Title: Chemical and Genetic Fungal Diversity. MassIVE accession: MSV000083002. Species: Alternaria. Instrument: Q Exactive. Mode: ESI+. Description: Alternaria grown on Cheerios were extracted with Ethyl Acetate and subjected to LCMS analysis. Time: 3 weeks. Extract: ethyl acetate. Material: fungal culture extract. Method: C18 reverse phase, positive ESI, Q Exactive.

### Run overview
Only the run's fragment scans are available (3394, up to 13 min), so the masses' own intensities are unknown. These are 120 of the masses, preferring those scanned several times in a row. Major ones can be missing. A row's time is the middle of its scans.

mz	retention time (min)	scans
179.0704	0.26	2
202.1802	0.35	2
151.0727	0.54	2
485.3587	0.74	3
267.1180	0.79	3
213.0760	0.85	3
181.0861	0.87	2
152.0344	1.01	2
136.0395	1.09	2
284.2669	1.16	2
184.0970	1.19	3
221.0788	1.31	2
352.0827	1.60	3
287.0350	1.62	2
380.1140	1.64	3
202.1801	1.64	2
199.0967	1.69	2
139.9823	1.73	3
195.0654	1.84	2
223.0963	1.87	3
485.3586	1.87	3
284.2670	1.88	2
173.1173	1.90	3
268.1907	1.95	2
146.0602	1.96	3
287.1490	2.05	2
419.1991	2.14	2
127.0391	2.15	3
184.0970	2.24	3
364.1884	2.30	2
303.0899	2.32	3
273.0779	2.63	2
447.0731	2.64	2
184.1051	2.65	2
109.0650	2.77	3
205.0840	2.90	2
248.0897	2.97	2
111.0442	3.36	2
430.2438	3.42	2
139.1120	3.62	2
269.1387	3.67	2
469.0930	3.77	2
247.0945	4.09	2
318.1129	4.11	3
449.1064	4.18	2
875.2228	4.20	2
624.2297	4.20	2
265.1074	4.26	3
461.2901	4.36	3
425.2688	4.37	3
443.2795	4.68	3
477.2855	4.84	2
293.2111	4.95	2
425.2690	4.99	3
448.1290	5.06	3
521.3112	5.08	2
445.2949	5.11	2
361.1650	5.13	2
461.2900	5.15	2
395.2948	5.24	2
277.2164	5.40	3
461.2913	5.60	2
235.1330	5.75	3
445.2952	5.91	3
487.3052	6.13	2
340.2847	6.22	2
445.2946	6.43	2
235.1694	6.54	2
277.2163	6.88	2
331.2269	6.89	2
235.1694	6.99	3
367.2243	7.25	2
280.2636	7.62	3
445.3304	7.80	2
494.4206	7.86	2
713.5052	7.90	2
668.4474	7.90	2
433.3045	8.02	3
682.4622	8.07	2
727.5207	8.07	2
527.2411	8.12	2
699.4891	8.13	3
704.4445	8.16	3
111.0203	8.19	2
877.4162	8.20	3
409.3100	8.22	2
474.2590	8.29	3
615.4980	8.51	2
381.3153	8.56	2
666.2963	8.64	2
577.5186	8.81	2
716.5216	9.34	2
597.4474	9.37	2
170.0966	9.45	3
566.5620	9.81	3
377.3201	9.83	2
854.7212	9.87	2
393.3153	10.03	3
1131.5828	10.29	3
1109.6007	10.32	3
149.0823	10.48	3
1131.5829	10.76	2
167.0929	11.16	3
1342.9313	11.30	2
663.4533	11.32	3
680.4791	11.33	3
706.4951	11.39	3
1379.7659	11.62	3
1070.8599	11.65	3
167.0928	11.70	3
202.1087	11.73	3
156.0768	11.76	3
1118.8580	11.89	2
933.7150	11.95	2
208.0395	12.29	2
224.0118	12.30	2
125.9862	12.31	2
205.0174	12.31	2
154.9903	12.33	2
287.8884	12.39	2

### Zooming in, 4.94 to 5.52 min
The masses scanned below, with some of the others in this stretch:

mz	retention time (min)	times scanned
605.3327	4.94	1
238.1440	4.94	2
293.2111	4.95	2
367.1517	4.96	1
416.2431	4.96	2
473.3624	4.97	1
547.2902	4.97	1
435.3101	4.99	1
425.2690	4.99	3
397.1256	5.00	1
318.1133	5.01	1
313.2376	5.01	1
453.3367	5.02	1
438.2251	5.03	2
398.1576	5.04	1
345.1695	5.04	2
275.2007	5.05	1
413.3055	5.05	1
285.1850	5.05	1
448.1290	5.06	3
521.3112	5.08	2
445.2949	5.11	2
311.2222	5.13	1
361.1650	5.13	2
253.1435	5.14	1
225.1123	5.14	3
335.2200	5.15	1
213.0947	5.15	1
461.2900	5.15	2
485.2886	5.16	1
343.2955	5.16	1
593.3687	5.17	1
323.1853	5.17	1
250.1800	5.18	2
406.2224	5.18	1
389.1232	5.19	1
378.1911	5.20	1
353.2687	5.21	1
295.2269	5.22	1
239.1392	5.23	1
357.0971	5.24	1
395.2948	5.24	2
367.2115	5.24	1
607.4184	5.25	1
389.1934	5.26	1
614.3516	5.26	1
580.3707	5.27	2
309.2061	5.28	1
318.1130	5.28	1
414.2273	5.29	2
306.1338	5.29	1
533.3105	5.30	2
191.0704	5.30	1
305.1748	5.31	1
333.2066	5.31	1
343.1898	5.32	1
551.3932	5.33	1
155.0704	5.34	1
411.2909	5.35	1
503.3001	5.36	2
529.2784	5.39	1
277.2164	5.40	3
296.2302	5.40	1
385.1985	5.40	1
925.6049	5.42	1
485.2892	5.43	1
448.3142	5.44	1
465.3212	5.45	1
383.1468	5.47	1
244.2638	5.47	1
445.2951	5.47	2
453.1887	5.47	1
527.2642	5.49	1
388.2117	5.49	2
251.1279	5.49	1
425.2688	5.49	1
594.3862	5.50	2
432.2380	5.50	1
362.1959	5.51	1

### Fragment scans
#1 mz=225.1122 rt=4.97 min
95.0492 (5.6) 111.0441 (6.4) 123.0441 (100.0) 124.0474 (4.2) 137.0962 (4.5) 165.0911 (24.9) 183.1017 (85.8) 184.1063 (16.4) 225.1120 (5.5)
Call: C12H17O4+; most likely C12H16O4 as [M+H]+. No structure assigned.
Fragment ions:
  m/z 95.0492 C6H7O+
  m/z 111.0441 C6H7O2+
  m/z 123.0441 C7H7O2+
  m/z 137.0962 C9H13O+
  m/z 165.0911 C10H13O2+
  m/z 183.1017 C10H15O3+
  m/z 225.1120 C12H17O4+ precursor

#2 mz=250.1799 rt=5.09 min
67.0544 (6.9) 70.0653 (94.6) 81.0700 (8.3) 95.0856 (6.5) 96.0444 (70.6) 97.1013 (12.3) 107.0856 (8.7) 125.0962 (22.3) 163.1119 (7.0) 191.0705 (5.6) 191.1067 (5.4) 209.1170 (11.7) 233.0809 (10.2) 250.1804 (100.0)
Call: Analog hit: *N1C=CCC1 with * = one 11:1;O3 acyl chain | [M+H-H2O]+ | delta -15.9949 | -O. (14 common, 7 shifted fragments) That gives C15H24NO2+. Treat the relationship as a lead only.
Fragment ions:
  m/z 67.0544 C5H7+
  m/z 70.0653 C4H8N+
  m/z 81.0700 C6H9+
  m/z 95.0856 C7H11+
  m/z 96.0444 C5H6NO+
  m/z 97.1013 C7H13+
  m/z 107.0856 C8H11+
  m/z 125.0962 C8H13O+
  m/z 163.1119 C11H15O+
  m/z 250.1804 C15H24NO2+ precursor

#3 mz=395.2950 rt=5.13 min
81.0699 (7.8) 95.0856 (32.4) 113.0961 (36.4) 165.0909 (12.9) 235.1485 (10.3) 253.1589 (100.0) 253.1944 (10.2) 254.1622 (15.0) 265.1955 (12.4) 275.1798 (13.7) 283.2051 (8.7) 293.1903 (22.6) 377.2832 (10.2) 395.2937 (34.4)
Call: Tentative composition C27H39O2+. A better scan would help confirm this.
Fragment ions:
  m/z 81.0699 C6H9+
  m/z 95.0856 C7H11+
  m/z 113.0961 C7H13O+
  m/z 165.0909 C10H13O2+
  m/z 235.1485 C18H19+
  m/z 253.1589 C18H21O+
  m/z 253.1944 C19H25+
  m/z 265.1955 C20H25+
  m/z 283.2051 C20H27O+
  m/z 293.1903 C21H25O+
  m/z 377.2832 C27H37O+
  m/z 395.2937 C27H39O2+ precursor

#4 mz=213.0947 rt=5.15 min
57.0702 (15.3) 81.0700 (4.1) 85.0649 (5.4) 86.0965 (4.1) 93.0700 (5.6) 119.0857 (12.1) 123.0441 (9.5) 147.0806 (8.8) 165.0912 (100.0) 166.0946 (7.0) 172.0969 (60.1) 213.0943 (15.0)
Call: Tentative composition C11H17O2S+.
Fragment ions:
  m/z 57.0702 C4H9+
  m/z 81.0700 C6H9+
  m/z 85.0649 C5H9O+
  m/z 93.0700 C7H9+
  m/z 119.0857 C9H11+
  m/z 123.0441 C7H7O2+
  m/z 147.0806 C10H11O+
  m/z 165.0912 C10H13O2+
  m/z 213.0943 C11H17O2S+ precursor

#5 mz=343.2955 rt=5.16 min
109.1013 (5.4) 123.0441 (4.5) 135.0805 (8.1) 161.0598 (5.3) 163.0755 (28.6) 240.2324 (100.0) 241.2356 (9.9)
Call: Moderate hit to Lauramidopropyl betaine, O=C(CCCCCCCCCCC)NCCC[N+](C)(C)CC(=O)O; C19H39N2O3 as [M]+. The formula is firmer than the structure. Branching and double-bond position are not determined by this spectrum. Belongs to Carboxylic acids and derivatives.
Fragment ions:
  m/z 109.1013 C8H13+
  m/z 240.2324 C15H30NO+

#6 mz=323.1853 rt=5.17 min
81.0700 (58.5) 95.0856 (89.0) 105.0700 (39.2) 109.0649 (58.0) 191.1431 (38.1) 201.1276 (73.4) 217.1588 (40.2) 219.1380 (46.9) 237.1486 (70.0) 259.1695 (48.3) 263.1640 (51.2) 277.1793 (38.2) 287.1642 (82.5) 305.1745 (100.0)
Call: The ion is C18H27O5+.
Fragment ions:
  m/z 81.0700 C6H9+
  m/z 95.0856 C7H11+
  m/z 105.0700 C8H9+
  m/z 109.0649 C7H9O+
  m/z 191.1431 C13H19O+
  m/z 201.1276 C14H17O+
  m/z 217.1588 C15H21O+
  m/z 219.1380 C14H19O2+
  m/z 237.1486 C14H21O3+
  m/z 259.1695 C17H23O2+
  m/z 263.1640 C16H23O3+
  m/z 277.1793 C17H25O3+
  m/z 287.1642 C18H23O3+
  m/z 305.1745 C18H25O4+

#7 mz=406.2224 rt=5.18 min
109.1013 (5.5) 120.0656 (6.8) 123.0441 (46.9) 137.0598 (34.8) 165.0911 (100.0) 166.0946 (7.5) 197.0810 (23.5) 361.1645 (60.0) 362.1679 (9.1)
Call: C22H32NO6+; most likely C22H28O6 as [M+NH4]+. No structure assigned.
Fragment ions:
  m/z 109.1013 C8H13+
  m/z 123.0441 C7H7O2+
  m/z 137.0598 C8H9O2+
  m/z 165.0911 C10H13O2+
  m/z 197.0810 C10H13O4+
  m/z 361.1645 C20H25O6+

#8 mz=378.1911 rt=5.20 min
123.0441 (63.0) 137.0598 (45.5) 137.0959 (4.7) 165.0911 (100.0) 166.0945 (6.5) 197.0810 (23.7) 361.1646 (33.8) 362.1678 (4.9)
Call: C20H28NO6+; most likely C20H24O6 as [M+NH4]+. No structure assigned.
Fragment ions:
  m/z 123.0441 C7H7O2+
  m/z 137.0598 C8H9O2+
  m/z 137.0959 C9H13O+
  m/z 165.0911 C10H13O2+
  m/z 197.0810 C10H13O4+
  m/z 361.1646 C20H25O6+

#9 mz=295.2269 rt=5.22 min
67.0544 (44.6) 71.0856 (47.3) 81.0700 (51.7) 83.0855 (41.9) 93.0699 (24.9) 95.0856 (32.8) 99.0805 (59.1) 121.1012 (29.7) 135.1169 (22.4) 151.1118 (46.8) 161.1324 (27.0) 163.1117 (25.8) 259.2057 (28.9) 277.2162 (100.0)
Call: A weak lead: FA 18:3;O, C18H30O3, [M+H]+.
Fragment ions:
  m/z 67.0544 C5H7+
  m/z 71.0856 C5H11+
  m/z 81.0700 C6H9+
  m/z 83.0855 C6H11+
  m/z 93.0699 C7H9+
  m/z 95.0856 C7H11+
  m/z 99.0805 C6H11O+
  m/z 121.1012 C9H13+
  m/z 135.1169 C10H15+
  m/z 151.1118 C10H15O+
  m/z 161.1324 C12H17+
  m/z 163.1117 C11H15O+
  m/z 259.2057 C18H27O+
  m/z 277.2162 C18H29O2+

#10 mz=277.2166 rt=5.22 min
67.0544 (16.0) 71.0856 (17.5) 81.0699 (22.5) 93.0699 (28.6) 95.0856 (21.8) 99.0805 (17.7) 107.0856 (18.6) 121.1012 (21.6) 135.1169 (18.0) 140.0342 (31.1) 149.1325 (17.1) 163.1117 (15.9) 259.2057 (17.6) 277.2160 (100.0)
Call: The ion is C18H29O2+. Possibly formed in the source.
Fragment ions:
  m/z 67.0544 C5H7+
  m/z 71.0856 C5H11+
  m/z 81.0699 C6H9+
  m/z 93.0699 C7H9+
  m/z 95.0856 C7H11+
  m/z 99.0805 C6H11O+
  m/z 107.0856 C8H11+
  m/z 121.1012 C9H13+
  m/z 135.1169 C10H15+
  m/z 149.1325 C11H17+
  m/z 163.1117 C11H15O+
  m/z 259.2057 C18H27O+
  m/z 277.2160 C18H29O2+ precursor

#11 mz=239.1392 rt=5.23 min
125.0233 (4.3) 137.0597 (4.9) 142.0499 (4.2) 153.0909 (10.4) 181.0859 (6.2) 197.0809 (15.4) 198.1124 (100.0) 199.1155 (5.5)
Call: Tentative composition C12H19N2O3+.
Fragment ions:
  m/z 125.0233 C6H5O3+
  m/z 137.0597 C8H9O2+
  m/z 142.0499 C6H8NO3+
  m/z 153.0909 C9H13O2+
  m/z 181.0859 C10H13O3+
  m/z 198.1124 C10H16NO3+

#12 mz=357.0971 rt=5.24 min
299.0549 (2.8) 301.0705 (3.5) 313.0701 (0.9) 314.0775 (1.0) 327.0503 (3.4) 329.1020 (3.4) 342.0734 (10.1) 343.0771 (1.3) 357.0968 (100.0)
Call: The ion is C19H17O7+.
Fragment ions:
  m/z 299.0549 C16H11O6+
  m/z 301.0705 C16H13O6+
  m/z 313.0701 C17H13O6+
  m/z 327.0503 C17H11O7+
  m/z 329.1020 C18H17O6+
  m/z 342.0734 C18H14O7+•
  m/z 357.0968 C19H17O7+ precursor

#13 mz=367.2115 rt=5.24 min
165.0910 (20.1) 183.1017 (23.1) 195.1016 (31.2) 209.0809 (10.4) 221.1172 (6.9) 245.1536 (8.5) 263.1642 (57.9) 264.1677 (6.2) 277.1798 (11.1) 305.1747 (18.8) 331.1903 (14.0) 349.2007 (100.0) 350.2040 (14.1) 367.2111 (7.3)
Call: The ion is C20H31O6+.
Fragment ions:
  m/z 165.0910 C10H13O2+
  m/z 183.1017 C10H15O3+
  m/z 195.1016 C11H15O3+
  m/z 209.0809 C11H13O4+
  m/z 221.1172 C13H17O3+
  m/z 245.1536 C16H21O2+
  m/z 263.1642 C16H23O3+
  m/z 277.1798 C17H25O3+
  m/z 305.1747 C18H25O4+
  m/z 331.1903 C20H27O4+
  m/z 349.2007 C20H29O5+
  m/z 367.2111 C20H31O6+ precursor

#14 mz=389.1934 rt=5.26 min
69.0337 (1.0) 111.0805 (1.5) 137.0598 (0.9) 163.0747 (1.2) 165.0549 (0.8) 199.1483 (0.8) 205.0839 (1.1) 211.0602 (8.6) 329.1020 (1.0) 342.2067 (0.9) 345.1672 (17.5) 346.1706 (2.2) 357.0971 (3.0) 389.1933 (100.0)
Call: C20H30NaO6+; most likely C20H30O6 as [M+Na]+. No structure assigned.
Fragment ions:
  m/z 69.0337 C4H5O+
  m/z 111.0805 C7H11O+
  m/z 137.0598 C8H9O2+
  m/z 163.0747 C10H11O2+
  m/z 165.0549 C9H9O3+
  m/z 199.1483 C15H19+
  m/z 205.0839 C10H14NaO3+
  m/z 211.0602 C10H11O5+
  m/z 345.1672 C18H26NaO5+
  m/z 389.1933 C20H30NaO6+ precursor

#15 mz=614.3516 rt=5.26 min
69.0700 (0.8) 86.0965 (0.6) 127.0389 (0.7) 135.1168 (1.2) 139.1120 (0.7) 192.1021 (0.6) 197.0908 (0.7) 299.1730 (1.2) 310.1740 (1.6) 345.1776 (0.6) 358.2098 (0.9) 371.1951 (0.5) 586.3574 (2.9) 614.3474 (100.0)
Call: Mass differences fit CO to 586.3574. By mass alone: 139.1120 C9H15O+, 135.1168 C10H15+, 127.0389 C6H7O3+, 86.0965 C5H12N+, 69.0700 C5H9+. Commonly read as 86.0965 (leucine or isoleucine immonium), though other structures fit. Formula: undetermined. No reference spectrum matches. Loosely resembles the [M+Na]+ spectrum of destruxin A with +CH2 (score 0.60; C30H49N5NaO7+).

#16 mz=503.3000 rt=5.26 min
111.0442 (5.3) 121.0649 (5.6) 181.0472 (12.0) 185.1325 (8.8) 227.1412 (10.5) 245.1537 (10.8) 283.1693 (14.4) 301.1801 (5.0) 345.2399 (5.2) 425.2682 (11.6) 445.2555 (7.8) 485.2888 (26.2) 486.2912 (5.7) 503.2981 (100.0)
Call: C29H43O7+; most likely C29H42O7 as [M+H]+. No structure assigned. A better scan would help confirm this.
Fragment ions:
  m/z 111.0442 C6H7O2+
  m/z 121.0649 C8H9O+
  m/z 185.1325 C14H17+
  m/z 245.1537 C16H21O2+
  m/z 283.1693 C19H23O2+
  m/z 301.1801 C19H25O3+
  m/z 425.2682 C27H37O4+
  m/z 485.2888 C29H41O6+
  m/z 503.2981 C29H43O7+ precursor

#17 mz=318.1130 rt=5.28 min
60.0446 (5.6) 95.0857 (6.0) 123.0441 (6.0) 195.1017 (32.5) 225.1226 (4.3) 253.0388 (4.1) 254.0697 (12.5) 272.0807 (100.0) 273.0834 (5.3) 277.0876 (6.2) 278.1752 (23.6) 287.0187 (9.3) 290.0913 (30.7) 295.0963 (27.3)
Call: By mass alone: 123.0441 C7H7O2+, 95.0857 C7H11+, 60.0446 C2H6NO+. Formula: undetermined. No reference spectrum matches.

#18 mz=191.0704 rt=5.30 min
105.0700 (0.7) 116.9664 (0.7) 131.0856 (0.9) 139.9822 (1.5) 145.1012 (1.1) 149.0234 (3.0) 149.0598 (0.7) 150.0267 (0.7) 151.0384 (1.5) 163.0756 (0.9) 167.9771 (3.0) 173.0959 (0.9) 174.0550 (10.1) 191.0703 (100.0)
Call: The ion is C11H11O3+. A better scan would help confirm this.

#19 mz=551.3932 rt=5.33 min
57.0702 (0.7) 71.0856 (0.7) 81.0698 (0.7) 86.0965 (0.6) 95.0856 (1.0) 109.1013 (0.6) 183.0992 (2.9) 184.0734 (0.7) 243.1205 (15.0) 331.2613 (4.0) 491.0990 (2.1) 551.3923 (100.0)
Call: Tentative composition C30H56NaO7+. A better scan would help confirm this.
Fragment ions:
  m/z 57.0702 C4H9+
  m/z 71.0856 C5H11+
  m/z 81.0698 C6H9+
  m/z 95.0856 C7H11+
  m/z 109.1013 C8H13+
  m/z 183.0992 C8H16NaO3+
  m/z 243.1205 C10H20NaO5+
  m/z 331.2613 C20H36NaO2+
  m/z 551.3923 C30H56NaO7+ precursor

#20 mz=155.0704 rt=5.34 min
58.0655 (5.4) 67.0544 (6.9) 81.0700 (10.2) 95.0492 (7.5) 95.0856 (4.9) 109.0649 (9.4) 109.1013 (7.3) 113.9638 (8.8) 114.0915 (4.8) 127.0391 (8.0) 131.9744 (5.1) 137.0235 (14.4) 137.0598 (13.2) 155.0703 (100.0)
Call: C8H11O3+; most likely C8H10O3 as [M+H]+. No structure assigned.
Fragment ions:
  m/z 67.0544 C5H7+
  m/z 81.0700 C6H9+
  m/z 95.0492 C6H7O+
  m/z 109.0649 C7H9O+
  m/z 127.0391 C6H7O3+
  m/z 137.0598 C8H9O2+
  m/z 155.0703 C8H11O3+ precursor

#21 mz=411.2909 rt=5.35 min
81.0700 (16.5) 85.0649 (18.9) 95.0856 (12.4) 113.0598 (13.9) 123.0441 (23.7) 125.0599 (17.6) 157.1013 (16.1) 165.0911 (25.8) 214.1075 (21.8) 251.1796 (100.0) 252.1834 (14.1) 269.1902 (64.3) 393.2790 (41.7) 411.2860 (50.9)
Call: By mass alone: 165.0911 C10H13O2+, 157.1013 C12H13+, 125.0599 C7H9O2+, 123.0441 C7H7O2+, 113.0598 C6H9O2+, 95.0856 C7H11+, 85.0649 C5H9O+, 81.0700 C6H9+. Formula: undetermined. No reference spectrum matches.

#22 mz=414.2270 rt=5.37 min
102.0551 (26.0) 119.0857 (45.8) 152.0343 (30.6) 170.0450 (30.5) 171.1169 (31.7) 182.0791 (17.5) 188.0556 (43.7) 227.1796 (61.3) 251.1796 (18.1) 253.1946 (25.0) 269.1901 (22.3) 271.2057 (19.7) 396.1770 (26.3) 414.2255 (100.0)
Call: C24H32NO5+; most likely C24H31NO5 as [M+H]+. No structure assigned.
Fragment ions:
  m/z 102.0551 C4H8NO2+
  m/z 119.0857 C9H11+
  m/z 152.0343 C7H6NO3+
  m/z 170.0450 C7H8NO4+
  m/z 171.1169 C13H15+
  m/z 188.0556 C7H10NO5+
  m/z 227.1796 C17H23+
  m/z 251.1796 C19H23+
  m/z 253.1946 C19H25+
  m/z 269.1901 C19H25O+
  m/z 271.2057 C19H27O+
  m/z 414.2255 C24H32NO5+ precursor

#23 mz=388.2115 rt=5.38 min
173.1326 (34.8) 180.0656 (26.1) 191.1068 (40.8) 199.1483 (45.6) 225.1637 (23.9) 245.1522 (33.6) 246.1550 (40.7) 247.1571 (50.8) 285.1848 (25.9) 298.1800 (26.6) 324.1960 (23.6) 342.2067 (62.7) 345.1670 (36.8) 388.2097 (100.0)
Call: C22H30NO5+; most likely C22H29NO5 as [M+H]+. No structure assigned. A better scan would help confirm this.
Fragment ions:
  m/z 173.1326 C13H17+
  m/z 180.0656 C9H10NO3+
  m/z 191.1068 C12H15O2+
  m/z 199.1483 C15H19+
  m/z 225.1637 C17H21+
  m/z 247.1571 C15H21NO2+•
  m/z 285.1848 C19H25O2+
  m/z 298.1800 C19H24NO2+
  m/z 324.1960 C21H26NO2+
  m/z 342.2067 C21H28NO3+
  m/z 388.2097 C22H30NO5+ precursor

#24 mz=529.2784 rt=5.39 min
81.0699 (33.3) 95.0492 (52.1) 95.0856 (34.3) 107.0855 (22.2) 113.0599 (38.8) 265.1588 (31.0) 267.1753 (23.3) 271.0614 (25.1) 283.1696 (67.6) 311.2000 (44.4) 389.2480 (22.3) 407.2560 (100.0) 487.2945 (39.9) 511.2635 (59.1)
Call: By mass alone: 113.0599 C6H9O2+, 107.0855 C8H11+, 95.0856 C7H11+, 95.0492 C6H7O+, 81.0699 C6H9+. Formula: undetermined. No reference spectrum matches.

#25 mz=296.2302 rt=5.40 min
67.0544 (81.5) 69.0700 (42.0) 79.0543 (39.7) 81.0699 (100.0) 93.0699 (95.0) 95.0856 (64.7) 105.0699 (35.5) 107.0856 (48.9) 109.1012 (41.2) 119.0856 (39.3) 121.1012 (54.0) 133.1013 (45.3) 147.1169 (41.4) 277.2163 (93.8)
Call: The ion is C18H31O3+. The selected precursor is its M+1 isotope peak.

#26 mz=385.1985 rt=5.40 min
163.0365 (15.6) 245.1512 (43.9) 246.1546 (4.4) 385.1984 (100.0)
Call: C21H30NaO5+; most likely C21H30O5 as [M+Na]+. No structure assigned.
Fragment ions:
  m/z 163.0365 C7H8NaO3+
  m/z 245.1512 C14H22NaO2+
  m/z 385.1984 C21H30NaO5+ precursor
Possible structures for C21H30O5 [M+Na]+ (probability):
  Talarolutin A, CC1CC(=O)C2=C(O1)OC1(C)CCC3C(C)(C)C(O)CC(=O)C3(C)C1C2: 6%
  CC1CC(=O)C2=C(O1)OC1(C)CCC3(O)C(C)(C)CCC(=O)C3(C)C1C2: 4%
  none of these: 90%

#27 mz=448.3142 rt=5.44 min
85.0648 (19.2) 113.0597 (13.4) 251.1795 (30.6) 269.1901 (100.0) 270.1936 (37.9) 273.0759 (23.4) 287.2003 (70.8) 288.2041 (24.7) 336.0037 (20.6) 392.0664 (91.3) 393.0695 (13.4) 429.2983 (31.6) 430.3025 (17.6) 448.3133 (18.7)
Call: Tentative composition C27H43O5+. The selected precursor is its M+1 isotope peak.

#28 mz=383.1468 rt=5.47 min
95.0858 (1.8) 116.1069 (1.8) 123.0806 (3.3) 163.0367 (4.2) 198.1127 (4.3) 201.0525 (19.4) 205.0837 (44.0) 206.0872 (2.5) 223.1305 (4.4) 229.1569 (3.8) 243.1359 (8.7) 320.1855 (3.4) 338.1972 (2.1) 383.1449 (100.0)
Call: C20H24NaO6+; most likely C20H24O6 as [M+Na]+. No structure assigned. A better scan would help confirm this.
Fragment ions:
  m/z 95.0858 C7H11+
  m/z 123.0806 C8H11O+
  m/z 163.0367 C7H8NaO3+
  m/z 201.0525 C10H10NaO3+
  m/z 205.0837 C10H14NaO3+
  m/z 243.1359 C14H20NaO2+
  m/z 383.1449 C20H24NaO6+ precursor

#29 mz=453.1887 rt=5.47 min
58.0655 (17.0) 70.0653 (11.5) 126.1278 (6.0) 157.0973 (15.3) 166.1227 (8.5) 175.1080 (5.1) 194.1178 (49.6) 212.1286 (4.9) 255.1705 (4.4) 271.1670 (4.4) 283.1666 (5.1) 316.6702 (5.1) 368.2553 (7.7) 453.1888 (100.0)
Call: By mass alone: 166.1227 C10H16NO+, 157.0973 C7H13N2O2+, 126.1278 C8H16N+, 70.0653 C4H8N+, 58.0655 C3H8N+. Commonly read as 70.0653 (proline immonium), though other structures fit. Ranked ion formulas (unconfirmed): C22H25N6O5+, score 0.13. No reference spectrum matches.

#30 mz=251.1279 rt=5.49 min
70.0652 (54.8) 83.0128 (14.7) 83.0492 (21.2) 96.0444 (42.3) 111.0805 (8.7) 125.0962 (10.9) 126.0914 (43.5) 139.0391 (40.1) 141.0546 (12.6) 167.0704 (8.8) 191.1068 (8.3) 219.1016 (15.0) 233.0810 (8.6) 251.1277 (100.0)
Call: Mass differences fit CH4O to 219.1016, C2H4O2 to 191.1068. By mass alone: 167.0704 C9H11O3+, 141.0546 C7H9O3+, 139.0391 C7H7O3+, 126.0914 C7H12NO+, 125.0962 C8H13O+, 111.0805 C7H11O+, 83.0492 C5H7O+, 83.0128 C4H3O2+, 70.0652 C4H8N+. Commonly read as 70.0652 (proline immonium), though other structures fit. Formula: undetermined. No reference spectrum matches.

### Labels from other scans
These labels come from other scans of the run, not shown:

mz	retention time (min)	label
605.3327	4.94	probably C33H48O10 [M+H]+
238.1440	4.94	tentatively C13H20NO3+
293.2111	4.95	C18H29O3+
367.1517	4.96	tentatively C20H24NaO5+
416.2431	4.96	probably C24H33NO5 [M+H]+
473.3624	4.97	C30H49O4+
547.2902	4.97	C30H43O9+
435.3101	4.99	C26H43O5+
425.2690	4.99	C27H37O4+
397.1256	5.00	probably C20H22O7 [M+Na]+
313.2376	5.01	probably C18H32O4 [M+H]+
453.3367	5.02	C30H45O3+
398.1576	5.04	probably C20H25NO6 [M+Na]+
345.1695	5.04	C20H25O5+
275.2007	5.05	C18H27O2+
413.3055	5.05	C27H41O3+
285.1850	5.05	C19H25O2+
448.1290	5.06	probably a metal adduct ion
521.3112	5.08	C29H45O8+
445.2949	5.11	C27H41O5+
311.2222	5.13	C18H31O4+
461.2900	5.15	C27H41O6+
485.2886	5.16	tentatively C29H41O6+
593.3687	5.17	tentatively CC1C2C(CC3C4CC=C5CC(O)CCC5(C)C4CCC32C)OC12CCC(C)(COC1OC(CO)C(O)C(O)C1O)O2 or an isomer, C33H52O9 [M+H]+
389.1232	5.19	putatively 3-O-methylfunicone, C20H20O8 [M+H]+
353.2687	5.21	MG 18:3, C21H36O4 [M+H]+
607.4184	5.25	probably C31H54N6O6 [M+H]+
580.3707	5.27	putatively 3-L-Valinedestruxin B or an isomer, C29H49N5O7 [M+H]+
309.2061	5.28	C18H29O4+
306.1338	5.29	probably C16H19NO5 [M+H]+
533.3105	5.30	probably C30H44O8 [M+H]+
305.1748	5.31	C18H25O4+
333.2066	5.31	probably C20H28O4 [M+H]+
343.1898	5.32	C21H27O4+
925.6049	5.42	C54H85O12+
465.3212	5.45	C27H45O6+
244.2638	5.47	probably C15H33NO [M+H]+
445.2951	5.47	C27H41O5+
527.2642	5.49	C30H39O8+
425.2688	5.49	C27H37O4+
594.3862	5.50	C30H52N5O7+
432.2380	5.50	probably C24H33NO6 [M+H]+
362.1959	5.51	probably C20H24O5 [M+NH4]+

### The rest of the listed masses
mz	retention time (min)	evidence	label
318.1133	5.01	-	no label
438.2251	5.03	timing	probably [M+Na]+ of the molecule that gives 416.2431 (C24H33NO5)
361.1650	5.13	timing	probably [M+H]+ of the molecule that gives 378.1911 (C20H24O6)
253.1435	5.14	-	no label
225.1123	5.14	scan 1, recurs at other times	probably C12H16O4 [M+H]+ (perhaps background, or a peak's tail)
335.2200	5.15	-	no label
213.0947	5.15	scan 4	tentatively C11H17O2S+
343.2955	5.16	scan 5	tentatively Lauramidopropyl betaine or an isomer, C19H39N2O3 [M]+, usually a lab contaminant
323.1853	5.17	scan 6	C18H27O5+
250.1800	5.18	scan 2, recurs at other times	C15H24NO2+ (perhaps background, or a peak's tail)
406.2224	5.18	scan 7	probably C22H28O6 [M+NH4]+
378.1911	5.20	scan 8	probably C20H24O6 [M+NH4]+
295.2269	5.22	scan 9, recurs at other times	tentatively FA 18:3;O, C18H30O3 [M+H]+ (perhaps background, or a peak's tail)
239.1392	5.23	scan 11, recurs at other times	tentatively C12H19N2O3+ (perhaps background, or a peak's tail)
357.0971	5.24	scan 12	C19H17O7+
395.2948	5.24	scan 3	tentatively C27H39O2+
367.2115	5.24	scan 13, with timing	probably [M+H]+ of the molecule that gives 389.1934 (C20H30O6)
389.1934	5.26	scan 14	probably C20H30O6 [M+Na]+
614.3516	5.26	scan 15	no label
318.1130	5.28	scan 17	no label
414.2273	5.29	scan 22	probably C24H31NO5 [M+H]+
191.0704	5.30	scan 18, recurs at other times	probably C11H11O3+ (perhaps background, or a peak's tail)
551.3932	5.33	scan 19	tentatively C30H56NaO7+
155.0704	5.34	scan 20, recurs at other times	probably C8H10O3 [M+H]+ (perhaps background, or a peak's tail)
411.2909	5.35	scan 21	no label
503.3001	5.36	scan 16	probably C29H42O7 [M+H]+
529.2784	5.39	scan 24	no label
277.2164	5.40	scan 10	C18H29O2+
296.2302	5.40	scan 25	perhaps an isotope peak of C18H31O3+
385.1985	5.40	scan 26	probably C21H30O5 [M+Na]+
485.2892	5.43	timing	probably [M+H-H2O]+ of the molecule that gives 503.3001 (C29H42O7)
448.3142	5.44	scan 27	perhaps an isotope peak of C27H43O5+
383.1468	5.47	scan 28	probably C20H24O6 [M+Na]+
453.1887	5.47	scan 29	no label
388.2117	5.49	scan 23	probably C22H29NO5 [M+H]+
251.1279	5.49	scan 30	no label

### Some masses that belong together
- At 4.96 min, 2 masses probably come from one molecule, C24H33NO5: 416.2431 [M+H]+ and 438.2251 [M+Na]+.
- At 5.20 min, 2 masses probably come from one molecule, C20H24O6: 378.1911 [M+NH4]+ and 361.1650 [M+H]+.
- At 5.26 min, 2 masses probably come from one molecule, C20H30O6: 389.1934 [M+Na]+ and 367.2115 [M+H]+.
- At 5.36 min, 2 masses probably come from one molecule, C29H42O7: 503.3001 [M+H]+ and 485.2892 [M+H-H2O]+.